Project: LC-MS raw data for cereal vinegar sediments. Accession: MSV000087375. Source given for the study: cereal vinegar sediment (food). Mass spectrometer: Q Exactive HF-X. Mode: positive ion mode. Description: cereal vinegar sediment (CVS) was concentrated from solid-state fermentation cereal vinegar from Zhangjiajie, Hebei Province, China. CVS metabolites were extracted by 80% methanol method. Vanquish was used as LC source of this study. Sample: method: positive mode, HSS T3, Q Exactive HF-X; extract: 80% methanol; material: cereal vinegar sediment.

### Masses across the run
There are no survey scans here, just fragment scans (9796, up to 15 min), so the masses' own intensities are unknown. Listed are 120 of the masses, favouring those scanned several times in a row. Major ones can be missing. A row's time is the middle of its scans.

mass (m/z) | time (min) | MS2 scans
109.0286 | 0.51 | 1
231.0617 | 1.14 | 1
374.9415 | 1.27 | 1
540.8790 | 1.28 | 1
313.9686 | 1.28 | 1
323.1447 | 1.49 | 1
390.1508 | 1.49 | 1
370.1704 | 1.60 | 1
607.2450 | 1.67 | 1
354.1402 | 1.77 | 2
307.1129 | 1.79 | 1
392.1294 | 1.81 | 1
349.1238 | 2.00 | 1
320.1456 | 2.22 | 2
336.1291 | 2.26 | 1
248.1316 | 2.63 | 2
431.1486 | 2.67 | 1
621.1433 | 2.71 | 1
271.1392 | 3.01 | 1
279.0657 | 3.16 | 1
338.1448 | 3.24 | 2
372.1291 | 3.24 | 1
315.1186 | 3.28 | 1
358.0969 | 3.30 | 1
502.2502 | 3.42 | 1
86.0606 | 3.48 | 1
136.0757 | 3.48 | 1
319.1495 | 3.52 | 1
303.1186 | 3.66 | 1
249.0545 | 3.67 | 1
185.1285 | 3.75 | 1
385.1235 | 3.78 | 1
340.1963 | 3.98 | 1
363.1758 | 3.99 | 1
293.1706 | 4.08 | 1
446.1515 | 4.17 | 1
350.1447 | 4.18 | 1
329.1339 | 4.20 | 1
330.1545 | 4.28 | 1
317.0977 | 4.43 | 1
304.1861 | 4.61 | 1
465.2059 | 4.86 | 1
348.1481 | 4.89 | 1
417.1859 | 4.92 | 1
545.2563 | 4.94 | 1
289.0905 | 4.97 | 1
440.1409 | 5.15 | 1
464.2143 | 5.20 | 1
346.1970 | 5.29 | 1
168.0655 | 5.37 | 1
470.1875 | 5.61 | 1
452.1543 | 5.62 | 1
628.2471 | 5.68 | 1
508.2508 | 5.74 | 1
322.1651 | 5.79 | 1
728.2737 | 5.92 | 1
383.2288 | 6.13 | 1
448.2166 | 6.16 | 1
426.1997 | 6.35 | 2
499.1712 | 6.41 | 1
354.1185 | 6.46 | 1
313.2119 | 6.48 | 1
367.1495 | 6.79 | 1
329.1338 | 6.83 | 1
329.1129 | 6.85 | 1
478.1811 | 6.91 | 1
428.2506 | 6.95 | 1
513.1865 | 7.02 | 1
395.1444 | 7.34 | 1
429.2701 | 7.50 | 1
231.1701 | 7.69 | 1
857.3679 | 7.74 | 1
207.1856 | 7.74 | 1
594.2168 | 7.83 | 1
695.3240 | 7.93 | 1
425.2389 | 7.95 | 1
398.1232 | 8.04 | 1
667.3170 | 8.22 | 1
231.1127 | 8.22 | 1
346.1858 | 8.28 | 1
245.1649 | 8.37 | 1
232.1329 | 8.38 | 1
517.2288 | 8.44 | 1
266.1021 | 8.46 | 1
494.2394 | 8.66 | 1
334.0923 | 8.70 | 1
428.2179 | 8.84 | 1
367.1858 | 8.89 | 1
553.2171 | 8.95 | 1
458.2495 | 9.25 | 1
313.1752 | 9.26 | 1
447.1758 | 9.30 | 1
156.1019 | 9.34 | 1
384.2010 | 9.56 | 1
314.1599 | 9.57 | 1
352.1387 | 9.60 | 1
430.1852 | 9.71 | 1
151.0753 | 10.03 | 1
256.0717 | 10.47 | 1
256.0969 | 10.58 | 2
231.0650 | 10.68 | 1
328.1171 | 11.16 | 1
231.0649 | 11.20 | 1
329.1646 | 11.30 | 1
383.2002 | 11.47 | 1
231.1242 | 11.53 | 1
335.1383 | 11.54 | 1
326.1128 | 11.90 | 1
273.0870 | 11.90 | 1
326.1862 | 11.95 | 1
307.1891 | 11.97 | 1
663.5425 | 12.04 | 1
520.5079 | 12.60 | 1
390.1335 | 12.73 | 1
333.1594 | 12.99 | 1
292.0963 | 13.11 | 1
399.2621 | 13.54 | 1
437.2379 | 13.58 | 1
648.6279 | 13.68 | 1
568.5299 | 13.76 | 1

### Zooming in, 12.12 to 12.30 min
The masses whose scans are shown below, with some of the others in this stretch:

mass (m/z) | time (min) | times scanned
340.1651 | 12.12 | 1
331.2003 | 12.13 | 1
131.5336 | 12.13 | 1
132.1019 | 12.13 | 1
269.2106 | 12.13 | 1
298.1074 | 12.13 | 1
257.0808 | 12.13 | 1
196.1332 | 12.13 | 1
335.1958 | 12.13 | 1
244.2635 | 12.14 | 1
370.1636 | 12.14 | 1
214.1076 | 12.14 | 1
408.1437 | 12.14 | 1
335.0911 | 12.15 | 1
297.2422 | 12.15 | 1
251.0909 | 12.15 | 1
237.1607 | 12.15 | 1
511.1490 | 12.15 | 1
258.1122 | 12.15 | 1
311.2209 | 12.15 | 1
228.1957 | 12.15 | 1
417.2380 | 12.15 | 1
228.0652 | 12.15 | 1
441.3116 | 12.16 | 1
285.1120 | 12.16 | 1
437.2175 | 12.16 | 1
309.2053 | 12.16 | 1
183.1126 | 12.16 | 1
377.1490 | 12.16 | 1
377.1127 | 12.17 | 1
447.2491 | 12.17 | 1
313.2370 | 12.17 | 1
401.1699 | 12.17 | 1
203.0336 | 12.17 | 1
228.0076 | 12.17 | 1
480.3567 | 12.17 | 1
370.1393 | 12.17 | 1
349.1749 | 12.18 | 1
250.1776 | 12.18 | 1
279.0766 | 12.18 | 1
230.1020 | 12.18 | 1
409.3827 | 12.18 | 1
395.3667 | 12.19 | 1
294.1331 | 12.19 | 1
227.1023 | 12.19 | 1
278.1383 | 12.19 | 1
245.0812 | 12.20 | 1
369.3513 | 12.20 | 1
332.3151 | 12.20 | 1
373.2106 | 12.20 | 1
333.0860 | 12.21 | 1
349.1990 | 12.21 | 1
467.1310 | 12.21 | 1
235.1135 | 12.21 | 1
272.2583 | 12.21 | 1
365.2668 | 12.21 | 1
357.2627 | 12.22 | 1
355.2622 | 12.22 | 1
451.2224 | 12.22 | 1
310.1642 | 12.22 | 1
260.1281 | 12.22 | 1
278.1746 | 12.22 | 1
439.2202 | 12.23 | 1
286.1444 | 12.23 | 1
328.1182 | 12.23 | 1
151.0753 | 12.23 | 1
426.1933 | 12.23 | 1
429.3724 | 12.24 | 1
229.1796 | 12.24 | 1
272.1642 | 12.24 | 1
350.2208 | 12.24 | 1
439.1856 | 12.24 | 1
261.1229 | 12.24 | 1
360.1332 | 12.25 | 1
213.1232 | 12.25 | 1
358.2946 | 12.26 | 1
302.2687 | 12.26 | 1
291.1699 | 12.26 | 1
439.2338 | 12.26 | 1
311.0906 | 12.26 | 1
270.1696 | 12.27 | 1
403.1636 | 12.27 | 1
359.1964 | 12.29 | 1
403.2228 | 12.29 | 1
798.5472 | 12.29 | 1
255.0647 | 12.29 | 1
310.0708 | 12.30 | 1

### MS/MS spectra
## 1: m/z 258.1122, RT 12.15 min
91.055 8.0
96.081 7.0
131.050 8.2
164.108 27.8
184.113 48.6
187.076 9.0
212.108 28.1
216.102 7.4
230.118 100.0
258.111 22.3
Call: Ion C15H16NO3+, likely [M+H]+ of C15H15NO3; structure open. (p = 0.85).
Peak formulas, by exact mass: 91.055 C7H7+ | 96.081 C6H10N+ | 131.050 C9H7O+ | 184.113 C13H14N+ | 187.076 C12H11O2+ | 212.108 C14H14NO+ | 216.102 C13H14NO2+ | 230.118 C14H16NO2+ | 258.111 C15H16NO3+ (precursor)

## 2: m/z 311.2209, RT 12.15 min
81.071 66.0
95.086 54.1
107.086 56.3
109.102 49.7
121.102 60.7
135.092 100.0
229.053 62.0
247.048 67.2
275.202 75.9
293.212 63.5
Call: The ion is C18H31O4+. (p = 0.98).
Peak formulas, by exact mass: 81.071 C6H9+ | 95.086 C7H11+ | 107.086 C8H11+ | 109.102 C8H13+ | 121.102 C9H13+ | 275.202 C18H27O2+ | 293.212 C18H29O3+

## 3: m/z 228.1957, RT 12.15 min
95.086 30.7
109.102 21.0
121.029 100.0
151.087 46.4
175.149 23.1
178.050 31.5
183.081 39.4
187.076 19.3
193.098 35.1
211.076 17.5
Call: The ion is C13H26NO2+.

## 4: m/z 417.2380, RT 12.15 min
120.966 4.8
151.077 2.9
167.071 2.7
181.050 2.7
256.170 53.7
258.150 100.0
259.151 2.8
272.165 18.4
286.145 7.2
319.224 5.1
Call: Candidate ion formulas, none certain: C23H33N2O5+, score 0.68. If right, neutral C23H32N2O5, [M+H]+. If C23H33N2O5+: assigned ions: 286.145 C17H20NO3+, 272.165 C17H22NO2+, 258.150 C16H20NO2+, 256.170 C17H22NO+. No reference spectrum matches.

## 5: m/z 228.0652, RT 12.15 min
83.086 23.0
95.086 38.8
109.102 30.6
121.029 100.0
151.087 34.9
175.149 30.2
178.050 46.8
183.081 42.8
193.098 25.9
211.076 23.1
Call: By mass alone: 151.087 C8H11N2O+. No formula scored well. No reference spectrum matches.

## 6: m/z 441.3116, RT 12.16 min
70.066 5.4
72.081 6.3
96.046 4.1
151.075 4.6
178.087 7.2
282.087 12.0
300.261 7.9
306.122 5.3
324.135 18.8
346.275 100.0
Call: By mass alone: 72.081 C4H10N+, 70.066 C4H8N+. Candidate ion formulas, none certain: C27H41N2O3+, score 0.23. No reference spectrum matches.

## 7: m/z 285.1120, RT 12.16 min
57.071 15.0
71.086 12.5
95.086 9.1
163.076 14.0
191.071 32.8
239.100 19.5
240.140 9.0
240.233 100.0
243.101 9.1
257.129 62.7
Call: Ion C17H17O4+, likely [M+H]+ of C17H16O4; structure open.

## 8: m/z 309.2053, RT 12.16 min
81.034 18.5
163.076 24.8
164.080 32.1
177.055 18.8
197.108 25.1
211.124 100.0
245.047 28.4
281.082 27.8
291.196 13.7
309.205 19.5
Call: Tentative composition C18H29O4+. This ion alone may not settle the call.

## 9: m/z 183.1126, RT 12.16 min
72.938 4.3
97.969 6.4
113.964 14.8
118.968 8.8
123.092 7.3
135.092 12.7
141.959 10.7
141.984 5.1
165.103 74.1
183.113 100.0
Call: Tentative composition C9H15N2O2+. (p = 0.71).
Peak formulas, by exact mass: 123.092 C7H11N2+ | 135.092 C8H11N2+ | 165.103 C9H13N2O+ | 183.113 C9H15N2O2+ (precursor)

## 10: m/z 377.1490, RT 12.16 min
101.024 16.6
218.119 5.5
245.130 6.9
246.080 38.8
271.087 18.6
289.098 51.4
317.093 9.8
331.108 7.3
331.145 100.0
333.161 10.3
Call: Neutral losses: CO2 to 333.161, CH2O2 to 331.145. Candidate ion formulas, none certain: C22H21N2O4+, score 0.84; C14H25N4O6S+, score 0.15. If right, neutral C22H20N2O4, [M+H]+. If C22H21N2O4+: assigned ions: 333.161 C21H21N2O2+, 331.145 C21H19N2O2+, 331.108 C20H15N2O3+, 317.093 C19H13N2O3+, 289.098 C18H13N2O2+, 271.087 C18H11N2O+, 245.130 C14H17N2O2+, 218.119 C13H16NO2+, 101.024 C4H5O3+. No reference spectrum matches.

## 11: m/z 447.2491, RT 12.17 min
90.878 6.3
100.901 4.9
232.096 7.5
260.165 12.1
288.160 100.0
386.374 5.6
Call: Candidate ion formulas, none certain: C24H35N2O6+, score 0.27. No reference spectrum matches.

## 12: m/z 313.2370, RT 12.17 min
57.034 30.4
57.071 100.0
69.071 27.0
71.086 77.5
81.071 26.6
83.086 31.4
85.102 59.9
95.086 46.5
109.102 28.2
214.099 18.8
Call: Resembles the [M+H-H2O]+ spectrum of MG 14:0 (m/z 285.2424); the precursor differs by +CO. 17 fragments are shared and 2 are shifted. Ion formula C18H33O4+. The formula is firmer than the structure.
Peak formulas, by exact mass: 57.034 C3H5O+ | 57.071 C4H9+ | 69.071 C5H9+ | 71.086 C5H11+ | 81.071 C6H9+ | 83.086 C6H11+ | 85.102 C6H13+ | 95.086 C7H11+ | 109.102 C8H13+

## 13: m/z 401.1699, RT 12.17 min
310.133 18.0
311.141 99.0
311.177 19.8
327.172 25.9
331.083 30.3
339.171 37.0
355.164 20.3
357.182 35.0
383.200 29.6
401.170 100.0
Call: Tentative composition C21H25N2O6+. (p = 0.68).
Peak formulas, by exact mass: 310.133 C18H18N2O3+• | 311.141 C18H19N2O3+ | 311.177 C19H23N2O2+ | 327.172 C19H23N2O3+ | 339.171 C20H23N2O3+ | 357.182 C20H25N2O4+ | 401.170 C21H25N2O6+ (precursor)

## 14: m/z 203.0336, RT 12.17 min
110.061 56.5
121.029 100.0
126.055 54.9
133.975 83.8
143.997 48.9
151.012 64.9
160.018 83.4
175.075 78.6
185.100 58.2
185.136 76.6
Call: By mass alone: 126.055 C6H8NO2+. No formula scored well. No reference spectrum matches.

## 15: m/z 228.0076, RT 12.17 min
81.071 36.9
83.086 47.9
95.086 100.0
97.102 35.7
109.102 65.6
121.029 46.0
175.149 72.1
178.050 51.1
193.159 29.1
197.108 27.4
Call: No formula scored well. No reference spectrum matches.

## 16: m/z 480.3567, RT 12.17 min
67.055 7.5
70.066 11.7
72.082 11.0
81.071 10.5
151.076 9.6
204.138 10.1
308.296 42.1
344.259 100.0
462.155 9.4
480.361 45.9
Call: By mass alone: 151.076 C9H11O2+, 81.071 C6H9+, 72.082 C4H10N+, 70.066 C4H8N+, 67.055 C5H7+. No formula scored well. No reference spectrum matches.

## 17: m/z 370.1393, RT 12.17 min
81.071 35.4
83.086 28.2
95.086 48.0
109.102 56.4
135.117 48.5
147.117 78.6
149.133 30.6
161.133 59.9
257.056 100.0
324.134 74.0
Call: Neutral losses: CH2O2 to 324.134. By mass alone: 161.133 C12H17+, 149.133 C11H17+, 147.117 C11H15+, 135.117 C10H15+, 109.102 C8H13+, 95.086 C7H11+, 83.086 C6H11+, 81.071 C6H9+. No formula scored well. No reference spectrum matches.

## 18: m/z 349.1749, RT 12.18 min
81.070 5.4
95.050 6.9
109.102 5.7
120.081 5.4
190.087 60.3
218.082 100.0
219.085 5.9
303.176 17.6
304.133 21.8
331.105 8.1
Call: By mass alone: 120.081 C8H10N+, 109.102 C8H13+, 95.050 C6H7O+, 81.070 C6H9+. Candidate ion formulas, none certain: C18H25N2O5+, score 0.31. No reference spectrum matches.

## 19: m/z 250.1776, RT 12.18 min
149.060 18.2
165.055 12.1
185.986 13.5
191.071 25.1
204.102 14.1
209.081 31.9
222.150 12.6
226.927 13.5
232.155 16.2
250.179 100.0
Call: The ion is C13H25NNaO2+. This ion alone may not settle the call.

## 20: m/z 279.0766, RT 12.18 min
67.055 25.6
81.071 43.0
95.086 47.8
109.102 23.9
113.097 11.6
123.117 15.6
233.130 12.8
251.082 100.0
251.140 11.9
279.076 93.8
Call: Neutral losses: CO to 251.082. By mass alone: 113.097 C7H13O+, 95.086 C7H11+, 81.071 C6H9+, 67.055 C5H7+. No formula scored well. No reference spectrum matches.

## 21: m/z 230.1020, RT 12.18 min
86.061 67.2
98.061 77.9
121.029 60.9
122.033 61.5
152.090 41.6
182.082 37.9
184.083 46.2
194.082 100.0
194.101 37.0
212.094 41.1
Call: The ion is C10H16NO5+. (p = 0.99).
Peak formulas, by exact mass: 86.061 C4H8NO+ | 98.061 C5H8NO+ | 121.029 C7H5O2+ | 182.082 C9H12NO3+ | 194.082 C10H12NO3+

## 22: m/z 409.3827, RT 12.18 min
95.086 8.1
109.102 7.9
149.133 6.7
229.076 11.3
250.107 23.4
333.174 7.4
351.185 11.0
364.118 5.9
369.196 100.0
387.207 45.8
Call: By mass alone: 149.133 C11H17+, 109.102 C8H13+, 95.086 C7H11+. No formula scored well. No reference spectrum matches.

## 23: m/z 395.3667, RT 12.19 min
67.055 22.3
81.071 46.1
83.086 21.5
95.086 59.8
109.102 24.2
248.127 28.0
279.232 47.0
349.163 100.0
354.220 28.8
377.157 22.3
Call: By mass alone: 109.102 C8H13+, 95.086 C7H11+, 83.086 C6H11+, 81.071 C6H9+, 67.055 C5H7+. No formula scored well. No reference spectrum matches.

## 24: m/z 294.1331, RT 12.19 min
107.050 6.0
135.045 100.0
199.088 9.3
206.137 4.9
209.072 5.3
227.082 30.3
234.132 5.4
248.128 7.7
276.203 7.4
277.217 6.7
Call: The ion is C15H20NO5+. (p = 0.97).
Peak formulas, by exact mass: 107.050 C7H7O+ | 135.045 C8H7O2+ | 248.128 C14H18NO3+

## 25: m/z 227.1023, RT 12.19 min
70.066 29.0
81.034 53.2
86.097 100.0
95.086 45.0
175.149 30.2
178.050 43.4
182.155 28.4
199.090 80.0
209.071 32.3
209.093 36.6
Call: The ion is C10H15N2O4+. (p = 0.96).
Peak formulas, by exact mass: 70.066 C4H8N+ | 81.034 C5H5O+ | 86.097 C5H12N+ | 95.086 C7H11+ | 178.050 C9H8NO3+ | 209.093 C10H13N2O3+

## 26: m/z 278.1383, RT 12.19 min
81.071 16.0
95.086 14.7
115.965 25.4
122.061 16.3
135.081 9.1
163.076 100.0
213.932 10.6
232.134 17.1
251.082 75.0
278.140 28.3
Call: Ion C15H20NO4+, likely [M+H]+ of C15H19NO4; structure open. (p = 0.84).
Peak formulas, by exact mass: 81.071 C6H9+ | 95.086 C7H11+ | 122.061 C7H8NO+ | 135.081 C9H11O+ | 163.076 C10H11O2+ | 232.134 C14H18NO2+ | 278.140 C15H20NO4+ (precursor)

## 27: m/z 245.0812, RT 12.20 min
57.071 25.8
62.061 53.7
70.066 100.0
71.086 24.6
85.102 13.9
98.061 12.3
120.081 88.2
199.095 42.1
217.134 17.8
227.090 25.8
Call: By mass alone: 98.061 C5H8NO+, 85.102 C6H13+, 71.086 C5H11+, 70.066 C4H8N+, 62.061 C2H8NO+, 57.071 C4H9+. Often a marker: 70.066 (proline immonium); isomers are possible. No formula scored well. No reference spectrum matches.

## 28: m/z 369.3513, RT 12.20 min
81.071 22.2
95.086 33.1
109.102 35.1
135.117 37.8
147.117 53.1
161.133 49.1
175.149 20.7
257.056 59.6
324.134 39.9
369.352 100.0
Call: The ion is C27H45+. (p = 0.93). Likely class: Steroids and steroid derivatives.
Peak formulas, by exact mass: 81.071 C6H9+ | 95.086 C7H11+ | 109.102 C8H13+ | 135.117 C10H15+ | 147.117 C11H15+ | 161.133 C12H17+ | 175.149 C13H19+ | 369.352 C27H45+ (precursor)
Possible structures (probability): 5-beta-cholestan-3-beta,6-beta-diol, CC(C)CCCC(C)C1CCC2C3CC(O)C4CC(O)CCC4(C)C3CCC12C as [M+H-2H2O]+, p=0.05 | Cholesterol, CC(C)CCCC(C)C1CCC2C3CC=C4CC(O)CCC4(C)C3CCC12C as [M+H-H2O]+, p=0.05 | none of these, p=0.90

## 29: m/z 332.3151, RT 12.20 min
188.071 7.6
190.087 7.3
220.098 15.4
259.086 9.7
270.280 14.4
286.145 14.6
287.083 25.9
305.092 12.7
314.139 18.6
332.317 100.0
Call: Tentative composition C19H42NO3+.

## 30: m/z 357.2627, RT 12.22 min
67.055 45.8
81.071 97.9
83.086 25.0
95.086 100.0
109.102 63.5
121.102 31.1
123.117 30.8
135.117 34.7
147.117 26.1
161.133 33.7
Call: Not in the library, but it fragments like FA 18:1;O2 offset by +42.0106 = +C2H2O. (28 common, 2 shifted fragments) So [M+H]+ of C20H36O5. The scaffold is a hypothesis.
Peak formulas, by exact mass: 67.055 C5H7+ | 81.071 C6H9+ | 83.086 C6H11+ | 95.086 C7H11+ | 109.102 C8H13+ | 121.102 C9H13+ | 123.117 C9H15+ | 135.117 C10H15+ | 147.117 C11H15+

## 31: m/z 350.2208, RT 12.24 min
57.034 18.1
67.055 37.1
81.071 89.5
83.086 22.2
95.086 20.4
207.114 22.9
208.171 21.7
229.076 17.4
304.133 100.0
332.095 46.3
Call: By mass alone: 95.086 C7H11+, 83.086 C6H11+, 81.071 C6H9+, 67.055 C5H7+, 57.034 C3H5O+. No formula scored well. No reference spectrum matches.

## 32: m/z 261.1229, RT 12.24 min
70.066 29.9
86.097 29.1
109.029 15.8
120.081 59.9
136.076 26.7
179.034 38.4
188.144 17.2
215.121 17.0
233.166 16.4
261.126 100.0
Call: The ion is C14H17N2O3+. (p = 0.97). Likely class: Carboxylic acids and derivatives.
Peak formulas, by exact mass: 70.066 C4H8N+ | 86.097 C5H12N+ | 109.029 C6H5O2+ | 120.081 C8H10N+ | 136.076 C8H10NO+ | 261.126 C14H17N2O3+ (precursor)
Possible structures for C14H16N2O3 [M+H]+ (probability): cyclo(tyrosyl-prolyl), O=C1NC(Cc2ccc(O)cc2)C(=O)N2CCCC12, p=0.09 | cyclo(Phe-4-Hyp), O=C1C(Cc2ccccc2)N=C(O)C2CC(O)CN12, p=0.04 | Penicillatide B, O=C1NC(O)(Cc2ccccc2)C(=O)N2CCCC12, p=0.03 | none of these, p=0.84

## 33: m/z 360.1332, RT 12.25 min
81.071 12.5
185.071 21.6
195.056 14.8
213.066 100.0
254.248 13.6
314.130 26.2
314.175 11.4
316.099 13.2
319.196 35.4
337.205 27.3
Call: Neutral losses: CH2O2 to 314.130. By mass alone: 81.071 C6H9+. No formula scored well. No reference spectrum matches.

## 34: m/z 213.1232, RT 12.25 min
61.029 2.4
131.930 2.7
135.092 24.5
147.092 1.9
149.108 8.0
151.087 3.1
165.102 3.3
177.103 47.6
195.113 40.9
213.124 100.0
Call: Ion C10H17N2O3+, likely [M+H]+ of C10H16N2O3; structure open. (p = 0.99).
Peak formulas, by exact mass: 61.029 C2H5O2+ | 135.092 C8H11N2+ | 147.092 C9H11N2+ | 149.108 C9H13N2+ | 151.087 C8H11N2O+ | 165.102 C9H13N2O+ | 177.103 C10H13N2O+ | 195.113 C10H15N2O2+ | 213.124 C10H17N2O3+ (precursor)
Possible structures for C10H16N2O3 [M+H]+ (probability): Cc1cnc(C)c(CC(O)C(O)CO)n1 (in silico), p=0.08 | 4-(5,6-dimethylpyrazin-2-yl)butane-1,2,3-triol, Cc1ncc(CC(O)C(O)CO)nc1C, p=0.07 | Cc1cnc(CC(O)C(O)CO)c(C)n1 (in silico), p=0.04 | none of these, p=0.81

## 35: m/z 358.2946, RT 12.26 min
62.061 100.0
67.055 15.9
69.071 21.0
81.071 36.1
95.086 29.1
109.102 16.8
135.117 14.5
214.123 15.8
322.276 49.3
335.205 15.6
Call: The ion is C20H40NO4+. (p = 0.99).
Peak formulas, by exact mass: 62.061 C2H8NO+ | 67.055 C5H7+ | 69.071 C5H9+ | 81.071 C6H9+ | 95.086 C7H11+ | 109.102 C8H13+ | 135.117 C10H15+ | 322.276 C20H36NO2+

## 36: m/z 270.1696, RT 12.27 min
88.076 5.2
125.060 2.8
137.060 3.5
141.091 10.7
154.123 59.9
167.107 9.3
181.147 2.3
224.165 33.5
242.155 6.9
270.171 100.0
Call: Ion C14H24NO4+, likely [M+H]+ of C14H23NO4; structure open. (p = 0.83).
Peak formulas, by exact mass: 88.076 C4H10NO+ | 125.060 C7H9O2+ | 137.060 C8H9O2+ | 141.091 C8H13O2+ | 154.123 C9H16NO+ | 167.107 C10H15O2+ | 224.165 C13H22NO2+ | 270.171 C14H24NO4+ (precursor)

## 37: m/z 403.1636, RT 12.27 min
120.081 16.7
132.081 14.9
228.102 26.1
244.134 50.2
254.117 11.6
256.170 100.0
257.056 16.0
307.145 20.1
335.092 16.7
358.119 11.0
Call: By mass alone: 120.081 C8H10N+. Often a marker: 120.081 (phenylalanine immonium); isomers are possible. No formula scored well. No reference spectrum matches.

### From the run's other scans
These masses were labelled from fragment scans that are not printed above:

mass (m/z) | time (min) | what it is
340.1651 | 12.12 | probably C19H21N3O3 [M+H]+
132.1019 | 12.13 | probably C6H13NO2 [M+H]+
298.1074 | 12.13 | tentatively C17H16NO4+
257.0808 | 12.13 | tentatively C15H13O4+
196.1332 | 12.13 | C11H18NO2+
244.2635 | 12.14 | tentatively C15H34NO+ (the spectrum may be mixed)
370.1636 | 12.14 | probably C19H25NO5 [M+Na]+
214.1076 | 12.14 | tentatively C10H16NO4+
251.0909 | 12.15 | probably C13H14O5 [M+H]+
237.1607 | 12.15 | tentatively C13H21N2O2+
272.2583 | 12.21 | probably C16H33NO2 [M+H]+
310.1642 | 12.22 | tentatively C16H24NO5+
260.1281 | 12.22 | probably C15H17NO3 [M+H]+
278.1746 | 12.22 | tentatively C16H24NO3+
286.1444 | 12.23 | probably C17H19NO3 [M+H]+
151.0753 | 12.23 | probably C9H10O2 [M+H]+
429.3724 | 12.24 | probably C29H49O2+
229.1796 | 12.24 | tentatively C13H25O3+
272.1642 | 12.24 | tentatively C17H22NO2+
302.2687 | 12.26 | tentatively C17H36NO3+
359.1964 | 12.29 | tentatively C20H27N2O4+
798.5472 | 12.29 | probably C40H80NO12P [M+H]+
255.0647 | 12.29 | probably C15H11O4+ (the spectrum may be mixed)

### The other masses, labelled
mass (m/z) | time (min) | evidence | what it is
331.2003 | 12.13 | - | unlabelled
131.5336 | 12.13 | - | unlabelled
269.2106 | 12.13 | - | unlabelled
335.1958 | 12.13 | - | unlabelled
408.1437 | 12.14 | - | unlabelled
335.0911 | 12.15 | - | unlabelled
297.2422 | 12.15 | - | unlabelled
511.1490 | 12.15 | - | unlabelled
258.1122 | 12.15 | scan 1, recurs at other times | probably C15H15NO3 [M+H]+ (perhaps background, or a peak's tail)
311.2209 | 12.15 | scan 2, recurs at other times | C18H31O4+ (perhaps background, or a peak's tail)
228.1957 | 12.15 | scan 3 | probably C13H26NO2+
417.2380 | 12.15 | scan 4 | unlabelled
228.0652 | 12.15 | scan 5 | unlabelled
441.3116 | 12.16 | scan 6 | unlabelled
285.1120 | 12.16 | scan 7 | probably C17H16O4 [M+H]+
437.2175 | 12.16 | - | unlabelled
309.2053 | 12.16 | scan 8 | tentatively C18H29O4+
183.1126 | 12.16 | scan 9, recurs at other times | tentatively C9H15N2O2+ (perhaps background, or a peak's tail)
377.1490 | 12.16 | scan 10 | unlabelled
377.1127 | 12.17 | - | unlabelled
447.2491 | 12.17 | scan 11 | unlabelled
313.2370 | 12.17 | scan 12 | C18H33O4+
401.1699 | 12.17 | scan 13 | tentatively C21H25N2O6+
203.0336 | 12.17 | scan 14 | unlabelled
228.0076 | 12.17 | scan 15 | unlabelled
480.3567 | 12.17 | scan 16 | unlabelled
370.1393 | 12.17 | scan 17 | unlabelled
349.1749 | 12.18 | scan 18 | unlabelled
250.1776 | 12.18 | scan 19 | probably C13H25NNaO2+
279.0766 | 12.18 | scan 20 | unlabelled
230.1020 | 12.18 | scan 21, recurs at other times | C10H16NO5+ (perhaps background, or a peak's tail)
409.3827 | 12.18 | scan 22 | unlabelled
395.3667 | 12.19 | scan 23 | unlabelled
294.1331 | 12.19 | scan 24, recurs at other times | C15H20NO5+ (perhaps background, or a peak's tail)
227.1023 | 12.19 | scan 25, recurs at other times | C10H15N2O4+ (perhaps background, or a peak's tail)
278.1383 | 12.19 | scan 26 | probably C15H19NO4 [M+H]+
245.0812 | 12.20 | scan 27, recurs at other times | unlabelled (perhaps background, or a peak's tail)
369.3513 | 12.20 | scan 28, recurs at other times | C27H45+ (perhaps background, or a peak's tail)
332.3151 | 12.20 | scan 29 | tentatively C19H42NO3+
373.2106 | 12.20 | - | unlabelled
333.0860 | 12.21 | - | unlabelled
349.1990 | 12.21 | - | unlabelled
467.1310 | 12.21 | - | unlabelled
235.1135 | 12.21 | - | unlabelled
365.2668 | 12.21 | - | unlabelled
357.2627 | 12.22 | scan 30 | probably C20H36O5 [M+H]+
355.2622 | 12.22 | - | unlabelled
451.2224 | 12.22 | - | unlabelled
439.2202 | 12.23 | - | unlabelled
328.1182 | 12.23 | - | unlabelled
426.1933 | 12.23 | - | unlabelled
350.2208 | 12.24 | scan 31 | unlabelled
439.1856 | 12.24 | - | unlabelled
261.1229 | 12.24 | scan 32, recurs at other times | C14H17N2O3+ (perhaps background, or a peak's tail)
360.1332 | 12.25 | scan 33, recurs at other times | unlabelled (perhaps background, or a peak's tail)
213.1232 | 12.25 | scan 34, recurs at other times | probably C10H16N2O3 [M+H]+ (perhaps background, or a peak's tail)
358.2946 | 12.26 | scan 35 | C20H40NO4+
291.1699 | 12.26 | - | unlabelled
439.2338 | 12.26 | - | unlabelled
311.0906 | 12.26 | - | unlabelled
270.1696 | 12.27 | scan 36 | probably C14H23NO4 [M+H]+
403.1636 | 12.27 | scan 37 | unlabelled
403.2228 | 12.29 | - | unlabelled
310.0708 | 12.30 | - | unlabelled